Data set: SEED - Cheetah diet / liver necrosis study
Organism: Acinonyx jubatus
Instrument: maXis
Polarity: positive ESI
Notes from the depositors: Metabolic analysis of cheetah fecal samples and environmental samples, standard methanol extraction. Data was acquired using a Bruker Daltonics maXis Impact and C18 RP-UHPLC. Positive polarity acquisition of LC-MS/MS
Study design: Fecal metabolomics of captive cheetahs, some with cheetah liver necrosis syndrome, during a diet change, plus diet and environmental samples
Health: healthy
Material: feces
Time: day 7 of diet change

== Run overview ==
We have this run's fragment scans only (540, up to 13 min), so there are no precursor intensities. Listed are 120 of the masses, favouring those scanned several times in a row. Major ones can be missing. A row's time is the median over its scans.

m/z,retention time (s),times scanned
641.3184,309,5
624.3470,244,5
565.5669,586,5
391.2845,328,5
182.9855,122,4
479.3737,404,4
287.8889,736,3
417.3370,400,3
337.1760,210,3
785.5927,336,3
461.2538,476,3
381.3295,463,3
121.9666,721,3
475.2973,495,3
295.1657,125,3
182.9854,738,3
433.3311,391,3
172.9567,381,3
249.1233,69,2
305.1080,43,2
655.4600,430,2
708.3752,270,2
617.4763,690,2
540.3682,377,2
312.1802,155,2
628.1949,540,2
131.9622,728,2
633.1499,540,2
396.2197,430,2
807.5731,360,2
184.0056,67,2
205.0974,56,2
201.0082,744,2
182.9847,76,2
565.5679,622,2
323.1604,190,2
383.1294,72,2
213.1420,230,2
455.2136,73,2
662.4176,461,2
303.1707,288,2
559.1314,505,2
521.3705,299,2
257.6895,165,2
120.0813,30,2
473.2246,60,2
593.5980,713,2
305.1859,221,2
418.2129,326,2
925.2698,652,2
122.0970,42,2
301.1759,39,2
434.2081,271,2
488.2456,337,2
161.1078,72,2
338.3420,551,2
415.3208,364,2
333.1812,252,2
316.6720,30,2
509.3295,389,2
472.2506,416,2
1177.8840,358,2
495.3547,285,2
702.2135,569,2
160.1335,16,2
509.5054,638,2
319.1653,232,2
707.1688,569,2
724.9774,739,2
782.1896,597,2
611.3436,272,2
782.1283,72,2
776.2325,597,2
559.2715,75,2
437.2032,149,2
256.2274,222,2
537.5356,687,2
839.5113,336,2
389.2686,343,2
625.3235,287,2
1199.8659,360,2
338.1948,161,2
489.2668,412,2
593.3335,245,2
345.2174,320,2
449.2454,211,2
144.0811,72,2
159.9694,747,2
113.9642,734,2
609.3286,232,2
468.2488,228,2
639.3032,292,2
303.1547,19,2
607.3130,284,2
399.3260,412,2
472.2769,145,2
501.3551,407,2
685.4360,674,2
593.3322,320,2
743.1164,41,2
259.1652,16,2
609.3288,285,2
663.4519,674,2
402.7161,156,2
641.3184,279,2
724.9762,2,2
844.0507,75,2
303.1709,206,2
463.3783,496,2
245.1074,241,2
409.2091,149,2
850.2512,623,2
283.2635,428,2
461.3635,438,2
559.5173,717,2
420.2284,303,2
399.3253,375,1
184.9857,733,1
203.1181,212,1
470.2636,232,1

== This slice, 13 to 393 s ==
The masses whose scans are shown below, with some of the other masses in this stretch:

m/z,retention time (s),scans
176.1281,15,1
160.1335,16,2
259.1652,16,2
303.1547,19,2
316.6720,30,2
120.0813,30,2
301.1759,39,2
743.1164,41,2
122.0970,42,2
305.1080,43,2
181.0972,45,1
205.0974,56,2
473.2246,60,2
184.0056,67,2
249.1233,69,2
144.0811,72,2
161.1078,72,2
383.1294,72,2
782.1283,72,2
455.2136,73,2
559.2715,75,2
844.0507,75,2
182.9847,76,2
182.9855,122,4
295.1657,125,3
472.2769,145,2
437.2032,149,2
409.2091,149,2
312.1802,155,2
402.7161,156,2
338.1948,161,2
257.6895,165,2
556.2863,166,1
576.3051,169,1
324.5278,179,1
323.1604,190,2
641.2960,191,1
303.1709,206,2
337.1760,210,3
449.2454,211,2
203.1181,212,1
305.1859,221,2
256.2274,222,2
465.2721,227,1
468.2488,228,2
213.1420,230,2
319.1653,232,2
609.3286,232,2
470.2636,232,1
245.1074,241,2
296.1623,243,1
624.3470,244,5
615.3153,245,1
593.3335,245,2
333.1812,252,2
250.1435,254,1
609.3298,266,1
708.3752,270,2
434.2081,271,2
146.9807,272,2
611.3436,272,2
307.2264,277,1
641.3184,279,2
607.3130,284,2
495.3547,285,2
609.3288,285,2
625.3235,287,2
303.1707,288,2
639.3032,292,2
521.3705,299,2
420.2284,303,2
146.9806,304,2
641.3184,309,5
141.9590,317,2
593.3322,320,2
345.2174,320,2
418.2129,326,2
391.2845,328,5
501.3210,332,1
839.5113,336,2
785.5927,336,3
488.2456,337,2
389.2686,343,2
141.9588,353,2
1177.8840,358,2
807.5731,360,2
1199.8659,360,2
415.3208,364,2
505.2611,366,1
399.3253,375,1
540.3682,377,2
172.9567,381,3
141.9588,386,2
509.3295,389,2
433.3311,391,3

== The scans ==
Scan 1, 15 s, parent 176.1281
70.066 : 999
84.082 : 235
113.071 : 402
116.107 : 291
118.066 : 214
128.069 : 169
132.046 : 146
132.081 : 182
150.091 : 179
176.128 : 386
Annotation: Ion formula probably C8H18NO3+.

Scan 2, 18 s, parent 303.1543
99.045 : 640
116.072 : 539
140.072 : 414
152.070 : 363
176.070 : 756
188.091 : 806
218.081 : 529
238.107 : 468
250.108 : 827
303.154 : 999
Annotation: Small ions: 140.072 C7H10NO2+, 99.045 C5H7O2+.

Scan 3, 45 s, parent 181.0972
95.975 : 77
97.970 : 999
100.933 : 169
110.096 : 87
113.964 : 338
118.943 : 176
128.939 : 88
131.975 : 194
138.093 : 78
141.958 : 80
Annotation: Ion formula probably C9H13N2O2+. Much of the strong signal is not assigned to this ion.

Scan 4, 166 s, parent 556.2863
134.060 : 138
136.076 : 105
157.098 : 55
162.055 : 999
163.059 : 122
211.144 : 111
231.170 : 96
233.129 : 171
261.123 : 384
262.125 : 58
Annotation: Small ions: 157.098 C7H13N2O2+, 136.076 C8H10NO+.

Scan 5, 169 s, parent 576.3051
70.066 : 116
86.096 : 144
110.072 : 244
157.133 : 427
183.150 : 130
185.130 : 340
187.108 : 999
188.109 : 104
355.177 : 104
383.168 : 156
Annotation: Small ions: 86.096 C5H12N+, 70.066 C4H8N+.

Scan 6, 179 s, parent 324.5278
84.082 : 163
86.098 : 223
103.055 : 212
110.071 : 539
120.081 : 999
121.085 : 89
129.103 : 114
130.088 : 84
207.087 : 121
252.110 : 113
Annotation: Small ions: 120.081 C8H10N+, 110.071 C5H8N3+, 103.055 C8H7+. Often a marker: 120.081 (phenylalanine immonium), 110.071 (histidine immonium); isomers are possible.

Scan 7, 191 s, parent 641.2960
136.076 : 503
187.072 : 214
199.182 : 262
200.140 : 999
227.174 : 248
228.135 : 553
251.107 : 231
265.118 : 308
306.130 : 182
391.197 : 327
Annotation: Small ions: 136.076 C8H10NO+. Often a marker: 136.076 (tyrosine immonium); isomers are possible.

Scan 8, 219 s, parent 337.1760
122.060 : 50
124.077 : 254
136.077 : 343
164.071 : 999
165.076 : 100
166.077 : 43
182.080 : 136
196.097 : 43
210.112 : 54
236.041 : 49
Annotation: Ion formula probably C17H25N2O5+. This ion alone may not settle the call. Confidence 0.74.
Peak formulas, by exact mass:
  196.097 C10H14NO3+ (loss of C7H11NO2)
  164.071 C9H10NO2+ (loss of C8H15NO3)
  136.077 C8H10NO+
  122.060 C7H8NO+

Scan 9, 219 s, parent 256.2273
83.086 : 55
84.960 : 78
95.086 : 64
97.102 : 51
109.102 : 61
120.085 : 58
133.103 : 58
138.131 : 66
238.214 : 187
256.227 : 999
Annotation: Ion formula probably C15H30NO2+.

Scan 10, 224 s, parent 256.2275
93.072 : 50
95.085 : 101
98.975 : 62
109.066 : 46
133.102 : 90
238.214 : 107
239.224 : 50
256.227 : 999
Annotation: Ion formula probably C15H30NO2+. Confidence 0.83.
Peak formulas, by exact mass:
  256.227 C15H30NO2+ precursor
  133.102 C10H13+
  109.066 C7H9O+
  95.085 C7H11+ (loss of C8H19NO2)

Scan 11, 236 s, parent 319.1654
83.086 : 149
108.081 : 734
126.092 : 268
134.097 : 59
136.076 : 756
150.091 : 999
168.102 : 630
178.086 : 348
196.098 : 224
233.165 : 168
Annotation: Ion formula probably C17H23N2O4+. Confidence 0.72.
Peak formulas, by exact mass:
  233.165 C14H21N2O+ (loss of C3H2O3)
  196.098 C10H14NO3+ (loss of C7H9NO)
  178.086 C10H12NO2+ (loss of C7H11NO2)
  168.102 C9H14NO2+ (loss of C8H9NO2)
  150.091 C9H12NO+ (loss of C8H11NO3)
  136.076 C8H10NO+ (loss of C9H13NO3)
  134.097 C9H12N+ (loss of C8H11NO4)
  126.092 C7H12NO+ (loss of C10H11NO3)
  108.081 C7H10N+
  83.086 C6H11+

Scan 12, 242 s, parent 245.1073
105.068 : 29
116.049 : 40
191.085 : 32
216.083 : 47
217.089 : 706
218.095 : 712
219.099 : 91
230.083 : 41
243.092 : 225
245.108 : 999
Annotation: Ion formula probably C17H13N2+. The call may need more than this one scan.

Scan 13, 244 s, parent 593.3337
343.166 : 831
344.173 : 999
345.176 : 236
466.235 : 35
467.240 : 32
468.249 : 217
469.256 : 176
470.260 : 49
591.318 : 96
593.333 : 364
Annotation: Likely formula C33H44N4O6 ([M+H]+, ion C33H45N4O6+). Confidence 0.88.
Peak formulas, by exact mass:
  593.333 C33H45N4O6+ precursor
  468.249 C26H34N3O5+ (loss of C7H11NO)
  344.173 C19H24N2O4+•
  343.166 C19H23N2O4+
Candidates for C33H44N4O6 [M+H]+, with the chance of each:
  CCC1=C(C)C(=O)NC1CC1=NC(=Cc2[nH]c(CC3NC(=O)C(CC)C3C)c(C)c2CCC(=O)O)C(CCC(=O)O)=C1C (in silico) (12%)
  CCC=C(C)C(Cc1[nH]c(C=C2N=C(CC3NC(=O)C(C)=C3CC)C(C)=C2CCC(=O)O)c(CCC(=O)O)c1C)NC=O (4%)
  other (84%)

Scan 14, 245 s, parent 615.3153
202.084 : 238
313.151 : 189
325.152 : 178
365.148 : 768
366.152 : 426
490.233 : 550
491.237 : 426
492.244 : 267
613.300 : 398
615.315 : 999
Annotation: Appears at about the same time as scan 13, and the two masses fit one molecule, C33H44N4O6, as [M+H]+ there and [M+Na]+ here. [M+Na]+ of C33H44N4O6; best candidate, uncertain: Urobilinogen, CCC1=C(C)C(Cc2[nH]c(Cc3[nH]c(CC4NC(=O)C(C)=C4CC)c(C)c3CCC(=O)O)c(CCC(=O)O)c2C)NC1=O. Confidence 0.61.
Peak formulas, by exact mass:
  615.315 C33H44N4NaO6+ precursor
  492.244 C32H32N2O3+•
  490.233 C26H33N3NaO5+ (loss of C7H11NO)
  366.152 C14H23N4NaO6+•
  313.151 C13H21N4O5+
  202.084 C10H13NNaO2+
Candidates for C33H44N4O6 [M+Na]+, with the chance of each:
  Urobilinogen, CCC1=C(C)C(Cc2[nH]c(Cc3[nH]c(CC4NC(=O)C(C)=C4CC)c(C)c3CCC(=O)O)c(CCC(=O)O)c2C)NC1=O (61%)
  CCC1=C(C)C(Cc2[nH]c(Cc3[nH]c(CC4NC(=O)C(CC)=C4C)c(C)c3CCC(=O)O)c(CCC(=O)O)c2C)NC1=O (5%)
  other (34%)

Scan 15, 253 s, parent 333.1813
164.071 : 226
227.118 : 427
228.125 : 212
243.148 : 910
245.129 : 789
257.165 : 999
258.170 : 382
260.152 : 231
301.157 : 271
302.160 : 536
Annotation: Likely formula C18H24N2O4 ([M+H]+, ion C18H25N2O4+). Confidence 0.88.
Peak formulas, by exact mass:
  301.157 C17H21N2O3+ (loss of CH4O)
  260.152 C15H20N2O2+•
  257.165 C16H21N2O+ (loss of C2H4O3)
  245.129 C14H17N2O2+ (loss of C4H8O2)
  227.118 C14H15N2O+ (loss of C4H10O3)
  164.071 C9H10NO2+ (loss of C9H15NO2)

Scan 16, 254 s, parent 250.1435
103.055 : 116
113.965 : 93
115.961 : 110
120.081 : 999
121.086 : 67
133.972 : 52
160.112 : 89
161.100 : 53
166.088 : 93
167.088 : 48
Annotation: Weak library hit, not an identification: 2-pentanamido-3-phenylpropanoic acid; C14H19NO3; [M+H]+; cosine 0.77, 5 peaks. Ranked ion formulas (unconfirmed): C14H20NO3+ 0.14. Small ions: 160.112 C11H14N+, 120.081 C8H10N+. Often a marker: 120.081 (phenylalanine immonium); isomers are possible.

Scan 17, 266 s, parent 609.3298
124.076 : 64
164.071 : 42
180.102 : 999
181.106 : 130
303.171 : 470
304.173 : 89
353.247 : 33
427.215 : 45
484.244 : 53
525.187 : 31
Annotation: Likely formula C33H44N4O7 ([M+H]+, ion C33H45N4O7+). Confidence 0.86. Class: Tetrapyrroles and derivatives.
Peak formulas, by exact mass:
  484.244 C26H34N3O6+ (loss of C7H11NO)
  303.171 C17H23N2O3+
  180.102 C10H14NO2+
  164.071 C9H10NO2+
  124.076 C7H10NO+

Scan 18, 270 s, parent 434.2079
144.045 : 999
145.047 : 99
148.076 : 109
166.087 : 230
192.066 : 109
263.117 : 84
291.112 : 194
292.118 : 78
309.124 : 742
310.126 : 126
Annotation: Likely formula C25H27N3O4 ([M+H]+, ion C25H28N3O4+). Confidence 0.79.
Peak formulas, by exact mass:
  309.124 C18H17N2O3+ (loss of C7H11NO)
  192.066 C10H10NO3+
  166.087 C9H12NO2+
  148.076 C9H10NO+
  144.045 C9H6NO+

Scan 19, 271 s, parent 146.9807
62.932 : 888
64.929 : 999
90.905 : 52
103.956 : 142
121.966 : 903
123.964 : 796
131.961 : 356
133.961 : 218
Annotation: Reads as inorganic or metal-containing ion. Confidence 0.80.

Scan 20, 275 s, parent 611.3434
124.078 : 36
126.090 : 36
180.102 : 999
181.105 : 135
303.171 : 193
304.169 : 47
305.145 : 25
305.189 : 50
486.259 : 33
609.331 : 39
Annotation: Likely formula C33H46N4O7 ([M+H]+, ion C33H47N4O7+). Confidence 0.85. Class: Tetrapyrroles and derivatives.
Peak formulas, by exact mass:
  303.171 C17H23N2O3+
  180.102 C10H14NO2+

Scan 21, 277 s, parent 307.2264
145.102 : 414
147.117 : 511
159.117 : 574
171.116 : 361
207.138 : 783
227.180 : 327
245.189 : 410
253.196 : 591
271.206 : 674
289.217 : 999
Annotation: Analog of androstanedione (CC12CCC3C(CCC4CC(=O)CCC43C)C1CCC2=O); mass difference +18.0106, +H2O. That gives C19H31O3+. The link is tentative.
Peak formulas, by exact mass:
  289.217 C19H29O2+ (loss of H2O)
  271.206 C19H27O+ (loss of 2 H2O)
  253.196 C19H25+ (loss of 3 H2O)
  227.180 C17H23+
  207.138 C13H19O2+ (loss of C6H12O)
  159.117 C12H15+ (loss of C7H16O3)
  147.117 C11H15+ (loss of C8H16O3)
  145.102 C11H13+ (loss of C8H18O3)

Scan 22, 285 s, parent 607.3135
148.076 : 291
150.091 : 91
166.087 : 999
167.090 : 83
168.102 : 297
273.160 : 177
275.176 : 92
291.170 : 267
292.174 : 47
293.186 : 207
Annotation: Ion formula probably C33H43N4O7+. Confidence 0.88.
Peak formulas, by exact mass:
  293.186 C16H25N2O3+
  291.170 C16H23N2O3+
  275.176 C16H23N2O2+
  273.160 C16H21N2O2+
  168.102 C9H14NO2+
  166.087 C9H12NO2+
  150.091 C9H12NO+
  148.076 C9H10NO+

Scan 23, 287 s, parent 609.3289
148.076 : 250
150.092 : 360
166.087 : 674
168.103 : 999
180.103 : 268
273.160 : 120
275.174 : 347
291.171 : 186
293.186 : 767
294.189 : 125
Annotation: Likely formula C33H44N4O7 ([M+H]+, ion C33H45N4O7+). Confidence 0.86. Class: Tetrapyrroles and derivatives.
Peak formulas, by exact mass:
  293.186 C16H25N2O3+
  291.171 C16H23N2O3+
  273.160 C16H21N2O2+
  180.103 C10H14NO2+
  168.103 C9H14NO2+
  166.087 C9H12NO2+
  150.092 C9H12NO+
  148.076 C9H10NO+
Candidates for C33H44N4O7 [M+H]+, with the chance of each:
  CCC1=C(C)C(Cc2[nH]c(Cc3[nH]c(CC4NC(=O)C(C)=C4CCO)c(C)c3CCC(=O)O)c(CCC(=O)O)c2C)NC1=O (10%)
  other (90%)

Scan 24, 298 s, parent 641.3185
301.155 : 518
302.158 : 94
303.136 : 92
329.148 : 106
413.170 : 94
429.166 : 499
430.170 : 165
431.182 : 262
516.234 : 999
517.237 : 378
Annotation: Ranked ion formulas (unconfirmed): C33H45N4O9+ 0.21.

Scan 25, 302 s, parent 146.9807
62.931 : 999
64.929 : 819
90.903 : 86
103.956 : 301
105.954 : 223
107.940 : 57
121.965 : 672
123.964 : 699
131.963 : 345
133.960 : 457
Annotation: Reads as inorganic or metal-containing ion. Confidence 0.80.

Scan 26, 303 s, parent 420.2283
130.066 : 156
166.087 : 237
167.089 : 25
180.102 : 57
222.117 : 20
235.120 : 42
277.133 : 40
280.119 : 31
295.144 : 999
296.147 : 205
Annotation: Ion formula probably C25H30N3O3+. Confidence 0.61.
Peak formulas, by exact mass:
  295.144 C18H19N2O2+ (loss of C7H11NO)
  180.102 C10H14NO2+
  166.087 C9H12NO2+
  130.066 C9H8N+

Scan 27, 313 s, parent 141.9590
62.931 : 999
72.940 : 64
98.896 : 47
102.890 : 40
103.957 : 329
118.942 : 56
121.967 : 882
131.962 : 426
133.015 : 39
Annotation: Reads as inorganic or metal-containing ion. Confidence 0.80.

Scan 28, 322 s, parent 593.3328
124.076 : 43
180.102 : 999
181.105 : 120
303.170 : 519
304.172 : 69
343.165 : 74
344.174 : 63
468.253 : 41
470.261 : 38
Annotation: [M+H]+ of C33H44N4O6; best candidate, uncertain: Urobilinogen, CCC1=C(C)C(Cc2[nH]c(Cc3[nH]c(CC4NC(=O)C(C)=C4CC)c(C)c3CCC(=O)O)c(CCC(=O)O)c2C)NC1=O. Confidence 0.65.
Peak formulas, by exact mass:
  343.165 C19H23N2O4+
  303.170 C17H23N2O3+
  180.102 C10H14NO2+
  124.076 C7H10NO+
Candidates for C33H44N4O6 [M+H]+, with the chance of each:
  Urobilinogen, CCC1=C(C)C(Cc2[nH]c(Cc3[nH]c(CC4NC(=O)C(C)=C4CC)c(C)c3CCC(=O)O)c(CCC(=O)O)c2C)NC1=O (65%)
  CCC1=C(C)C(Cc2[nH]c(Cc3[nH]c(CC4NC(=O)C(CC)=C4C)c(C)c3CCC(=O)O)c(CCC(=O)O)c2C)NC1=O (6%)
  other (29%)

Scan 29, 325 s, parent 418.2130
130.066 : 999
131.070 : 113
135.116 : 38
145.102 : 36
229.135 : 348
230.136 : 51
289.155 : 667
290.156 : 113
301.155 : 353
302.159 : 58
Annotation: Likely formula C25H27N3O3 ([M+H]+, ion C25H28N3O3+). Confidence 0.88.
Peak formulas, by exact mass:
  301.155 C17H21N2O3+ (loss of C8H7N)
  289.155 C16H21N2O3+ (loss of C9H7N)
  229.135 C14H17N2O+ (loss of C11H11NO2)
  130.066 C9H8N+

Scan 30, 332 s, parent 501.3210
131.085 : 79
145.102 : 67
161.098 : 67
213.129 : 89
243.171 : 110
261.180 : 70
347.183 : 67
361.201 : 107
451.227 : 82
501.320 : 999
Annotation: Composition C30H45O6+; not identified further. A better scan would help confirm this.

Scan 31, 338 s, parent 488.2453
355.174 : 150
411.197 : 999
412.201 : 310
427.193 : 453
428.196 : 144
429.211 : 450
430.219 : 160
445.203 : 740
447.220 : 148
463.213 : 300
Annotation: No confident match or formula.

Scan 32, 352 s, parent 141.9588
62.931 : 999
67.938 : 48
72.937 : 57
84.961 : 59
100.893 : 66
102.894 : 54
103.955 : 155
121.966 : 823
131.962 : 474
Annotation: Reads as inorganic or metal-containing ion. Confidence 0.80.

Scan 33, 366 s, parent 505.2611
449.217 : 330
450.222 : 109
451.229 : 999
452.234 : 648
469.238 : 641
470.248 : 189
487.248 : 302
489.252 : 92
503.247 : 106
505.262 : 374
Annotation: Ranked ion formulas (unconfirmed): C29H34FN4O3+ 0.10. Losses from the precursor: 3 H2O to 451.229.

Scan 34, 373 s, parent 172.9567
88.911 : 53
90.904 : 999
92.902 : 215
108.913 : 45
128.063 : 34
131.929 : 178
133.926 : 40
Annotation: Reads as inorganic or metal-containing ion. Confidence 0.80.

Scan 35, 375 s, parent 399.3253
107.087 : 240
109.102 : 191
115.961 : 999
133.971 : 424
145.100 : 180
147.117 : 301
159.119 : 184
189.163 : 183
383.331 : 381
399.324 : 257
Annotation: Ion formula probably C27H43O2+. Much of the strong signal is not assigned to this ion.

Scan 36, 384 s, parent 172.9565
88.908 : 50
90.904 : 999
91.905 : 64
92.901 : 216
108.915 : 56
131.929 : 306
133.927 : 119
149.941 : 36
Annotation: Reads as inorganic or metal-containing ion. Confidence 0.80.

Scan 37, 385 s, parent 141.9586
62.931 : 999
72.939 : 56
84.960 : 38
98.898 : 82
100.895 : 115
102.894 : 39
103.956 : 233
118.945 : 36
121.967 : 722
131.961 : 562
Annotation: Reads as inorganic or metal-containing ion. Confidence 0.80.

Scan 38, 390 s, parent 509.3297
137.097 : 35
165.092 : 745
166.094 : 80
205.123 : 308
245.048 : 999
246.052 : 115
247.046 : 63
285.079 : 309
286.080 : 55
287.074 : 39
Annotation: Likely formula C29H48O5S ([M+H]+, ion C29H49O5S+). Confidence 0.88.
Peak formulas, by exact mass:
  245.048 C10H13O5S+
  205.123 C13H17O2+
  165.092 C10H13O2+
Candidates for C29H48O5S [M+H]+, with the chance of each:
  Cc1c(C)c2c(c(C)c1OS(=O)(=O)O)CCC(C)(C=CCC(C)CCCC(C)CCCC(C)C)O2 (in silico) (10%)
  other (90%)

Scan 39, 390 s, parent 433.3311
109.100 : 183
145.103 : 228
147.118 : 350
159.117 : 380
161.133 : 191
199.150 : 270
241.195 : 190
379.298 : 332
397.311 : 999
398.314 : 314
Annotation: Likely trihydroxycholestanoic acid, CC(CCCC(C)C1CCC2C3C(O)CC4CC(O)CCC4(C)C3CC(O)C12C)C(=O)O or a close isomer (C27H46O5, [M+H-H2O]+). A better scan would help confirm this. Confidence 0.78.
Peak formulas, by exact mass:
  397.311 C27H41O2+ (loss of 2 H2O)
  241.195 C18H25+ (loss of C9H20O4)
  161.133 C12H17+
  159.117 C12H15+
  147.118 C11H15+
Candidates, with the chance of each:
  trihydroxycholestanoic acid, CC(CCCC(C)C1CCC2C3C(O)CC4CC(O)CCC4(C)C3CC(O)C12C)C(=O)O as [M+H-H2O]+ (12%)
  3beta,7alpha-Dihydroxy-5-cholestenoate, CC(CCCC(C)C1CCC2C3C(O)C=C4CC(O)CCC4(C)C3CCC12C)C(=O)O as [M+H]+ (4%)
  3beta,4beta-dihydroxycholest-5-en-26-oate, CC(CCCC(C)C1CCC2C3CC=C4C(O)C(O)CCC4(C)C3CCC12C)C(=O)O as [M+H]+ (3%)
  other (81%)

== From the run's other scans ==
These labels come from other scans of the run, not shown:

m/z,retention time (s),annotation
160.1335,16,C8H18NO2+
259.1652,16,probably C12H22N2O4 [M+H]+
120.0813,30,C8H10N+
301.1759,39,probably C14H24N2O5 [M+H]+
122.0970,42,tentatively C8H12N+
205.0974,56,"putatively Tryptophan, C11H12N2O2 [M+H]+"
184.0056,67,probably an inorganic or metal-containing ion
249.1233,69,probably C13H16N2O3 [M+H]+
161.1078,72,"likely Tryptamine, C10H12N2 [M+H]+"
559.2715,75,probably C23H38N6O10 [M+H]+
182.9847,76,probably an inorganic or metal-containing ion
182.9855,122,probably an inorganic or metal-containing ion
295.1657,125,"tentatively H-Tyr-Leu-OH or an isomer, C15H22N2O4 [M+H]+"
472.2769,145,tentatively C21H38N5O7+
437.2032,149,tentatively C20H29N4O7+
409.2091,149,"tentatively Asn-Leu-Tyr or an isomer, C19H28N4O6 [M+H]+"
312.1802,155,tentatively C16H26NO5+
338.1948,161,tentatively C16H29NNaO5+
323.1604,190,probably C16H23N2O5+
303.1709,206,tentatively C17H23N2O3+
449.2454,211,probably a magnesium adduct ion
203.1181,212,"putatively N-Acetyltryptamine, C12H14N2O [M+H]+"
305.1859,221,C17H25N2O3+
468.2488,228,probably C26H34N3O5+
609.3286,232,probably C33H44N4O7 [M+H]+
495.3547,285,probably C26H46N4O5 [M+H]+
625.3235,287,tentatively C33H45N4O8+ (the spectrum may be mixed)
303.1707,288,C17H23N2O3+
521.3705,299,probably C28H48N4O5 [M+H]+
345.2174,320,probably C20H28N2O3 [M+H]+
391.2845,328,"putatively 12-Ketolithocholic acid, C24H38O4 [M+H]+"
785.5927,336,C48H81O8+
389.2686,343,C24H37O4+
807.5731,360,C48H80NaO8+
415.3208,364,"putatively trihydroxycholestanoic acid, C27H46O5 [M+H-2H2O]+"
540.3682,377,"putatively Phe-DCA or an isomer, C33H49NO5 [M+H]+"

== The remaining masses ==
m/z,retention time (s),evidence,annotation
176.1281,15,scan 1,tentatively C8H18NO3+
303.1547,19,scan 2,unknown
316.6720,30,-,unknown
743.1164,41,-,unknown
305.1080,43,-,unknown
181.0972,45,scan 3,tentatively C9H13N2O2+ (the spectrum may be mixed)
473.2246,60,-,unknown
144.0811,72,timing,probably [M+H-NH3]+ of the molecule that gives 161.1078 (likely Tryptamine)
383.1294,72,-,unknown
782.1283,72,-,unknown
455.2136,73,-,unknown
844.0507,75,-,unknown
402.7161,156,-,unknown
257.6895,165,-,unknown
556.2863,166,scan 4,unknown
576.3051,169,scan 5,unknown
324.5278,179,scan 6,unknown
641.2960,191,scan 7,unknown
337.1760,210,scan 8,tentatively C17H25N2O5+
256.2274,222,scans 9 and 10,tentatively C15H30NO2+
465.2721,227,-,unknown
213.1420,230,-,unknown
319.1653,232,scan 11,tentatively C17H23N2O4+
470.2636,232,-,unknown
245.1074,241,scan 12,tentatively C17H13N2+
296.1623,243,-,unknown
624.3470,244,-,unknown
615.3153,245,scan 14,"tentatively Urobilinogen, C33H44N4O6 [M+Na]+"
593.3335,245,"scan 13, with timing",probably [M+H]+ of the molecule that gives 615.3153 (tentatively Urobilinogen)
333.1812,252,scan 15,probably C18H24N2O4 [M+H]+
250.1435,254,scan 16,unknown
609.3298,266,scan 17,probably C33H44N4O7 [M+H]+
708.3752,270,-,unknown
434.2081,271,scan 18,probably C25H27N3O4 [M+H]+
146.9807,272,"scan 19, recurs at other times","probably an inorganic or metal-containing ion (perhaps background, or a peak's tail)"
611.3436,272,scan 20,probably C33H46N4O7 [M+H]+
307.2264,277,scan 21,C19H31O3+
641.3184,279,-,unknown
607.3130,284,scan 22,tentatively C33H43N4O7+
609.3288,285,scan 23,probably C33H44N4O7 [M+H]+
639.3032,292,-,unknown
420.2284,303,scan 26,tentatively C25H30N3O3+
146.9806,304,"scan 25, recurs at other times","probably an inorganic or metal-containing ion (perhaps background, or a peak's tail)"
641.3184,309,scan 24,unknown
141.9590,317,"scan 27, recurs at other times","probably an inorganic or metal-containing ion (perhaps background, or a peak's tail)"
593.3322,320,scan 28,"tentatively Urobilinogen, C33H44N4O6 [M+H]+"
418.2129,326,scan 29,probably C25H27N3O3 [M+H]+
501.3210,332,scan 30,probably C30H45O6+
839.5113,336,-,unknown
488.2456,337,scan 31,unknown
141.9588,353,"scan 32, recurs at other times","probably an inorganic or metal-containing ion (perhaps background, or a peak's tail)"
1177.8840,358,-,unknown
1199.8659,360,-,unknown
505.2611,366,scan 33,unknown
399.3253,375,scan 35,tentatively C27H43O2+ (the spectrum may be mixed)
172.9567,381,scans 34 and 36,probably an inorganic or metal-containing ion
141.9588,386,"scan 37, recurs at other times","probably an inorganic or metal-containing ion (perhaps background, or a peak's tail)"
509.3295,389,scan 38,probably C29H48O5S [M+H]+
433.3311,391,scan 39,"likely trihydroxycholestanoic acid or an isomer, C27H46O5 [M+H-H2O]+"

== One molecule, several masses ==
- At 72 s, 2 masses probably come from one molecule, likely Tryptamine (C10H12N2): 161.1078 [M+H]+ and 144.0811 [M+H-NH3]+.
- At 245 s, 2 masses probably come from one molecule, tentatively Urobilinogen (C33H44N4O6): 615.3153 [M+Na]+ and 593.3335 [M+H]+.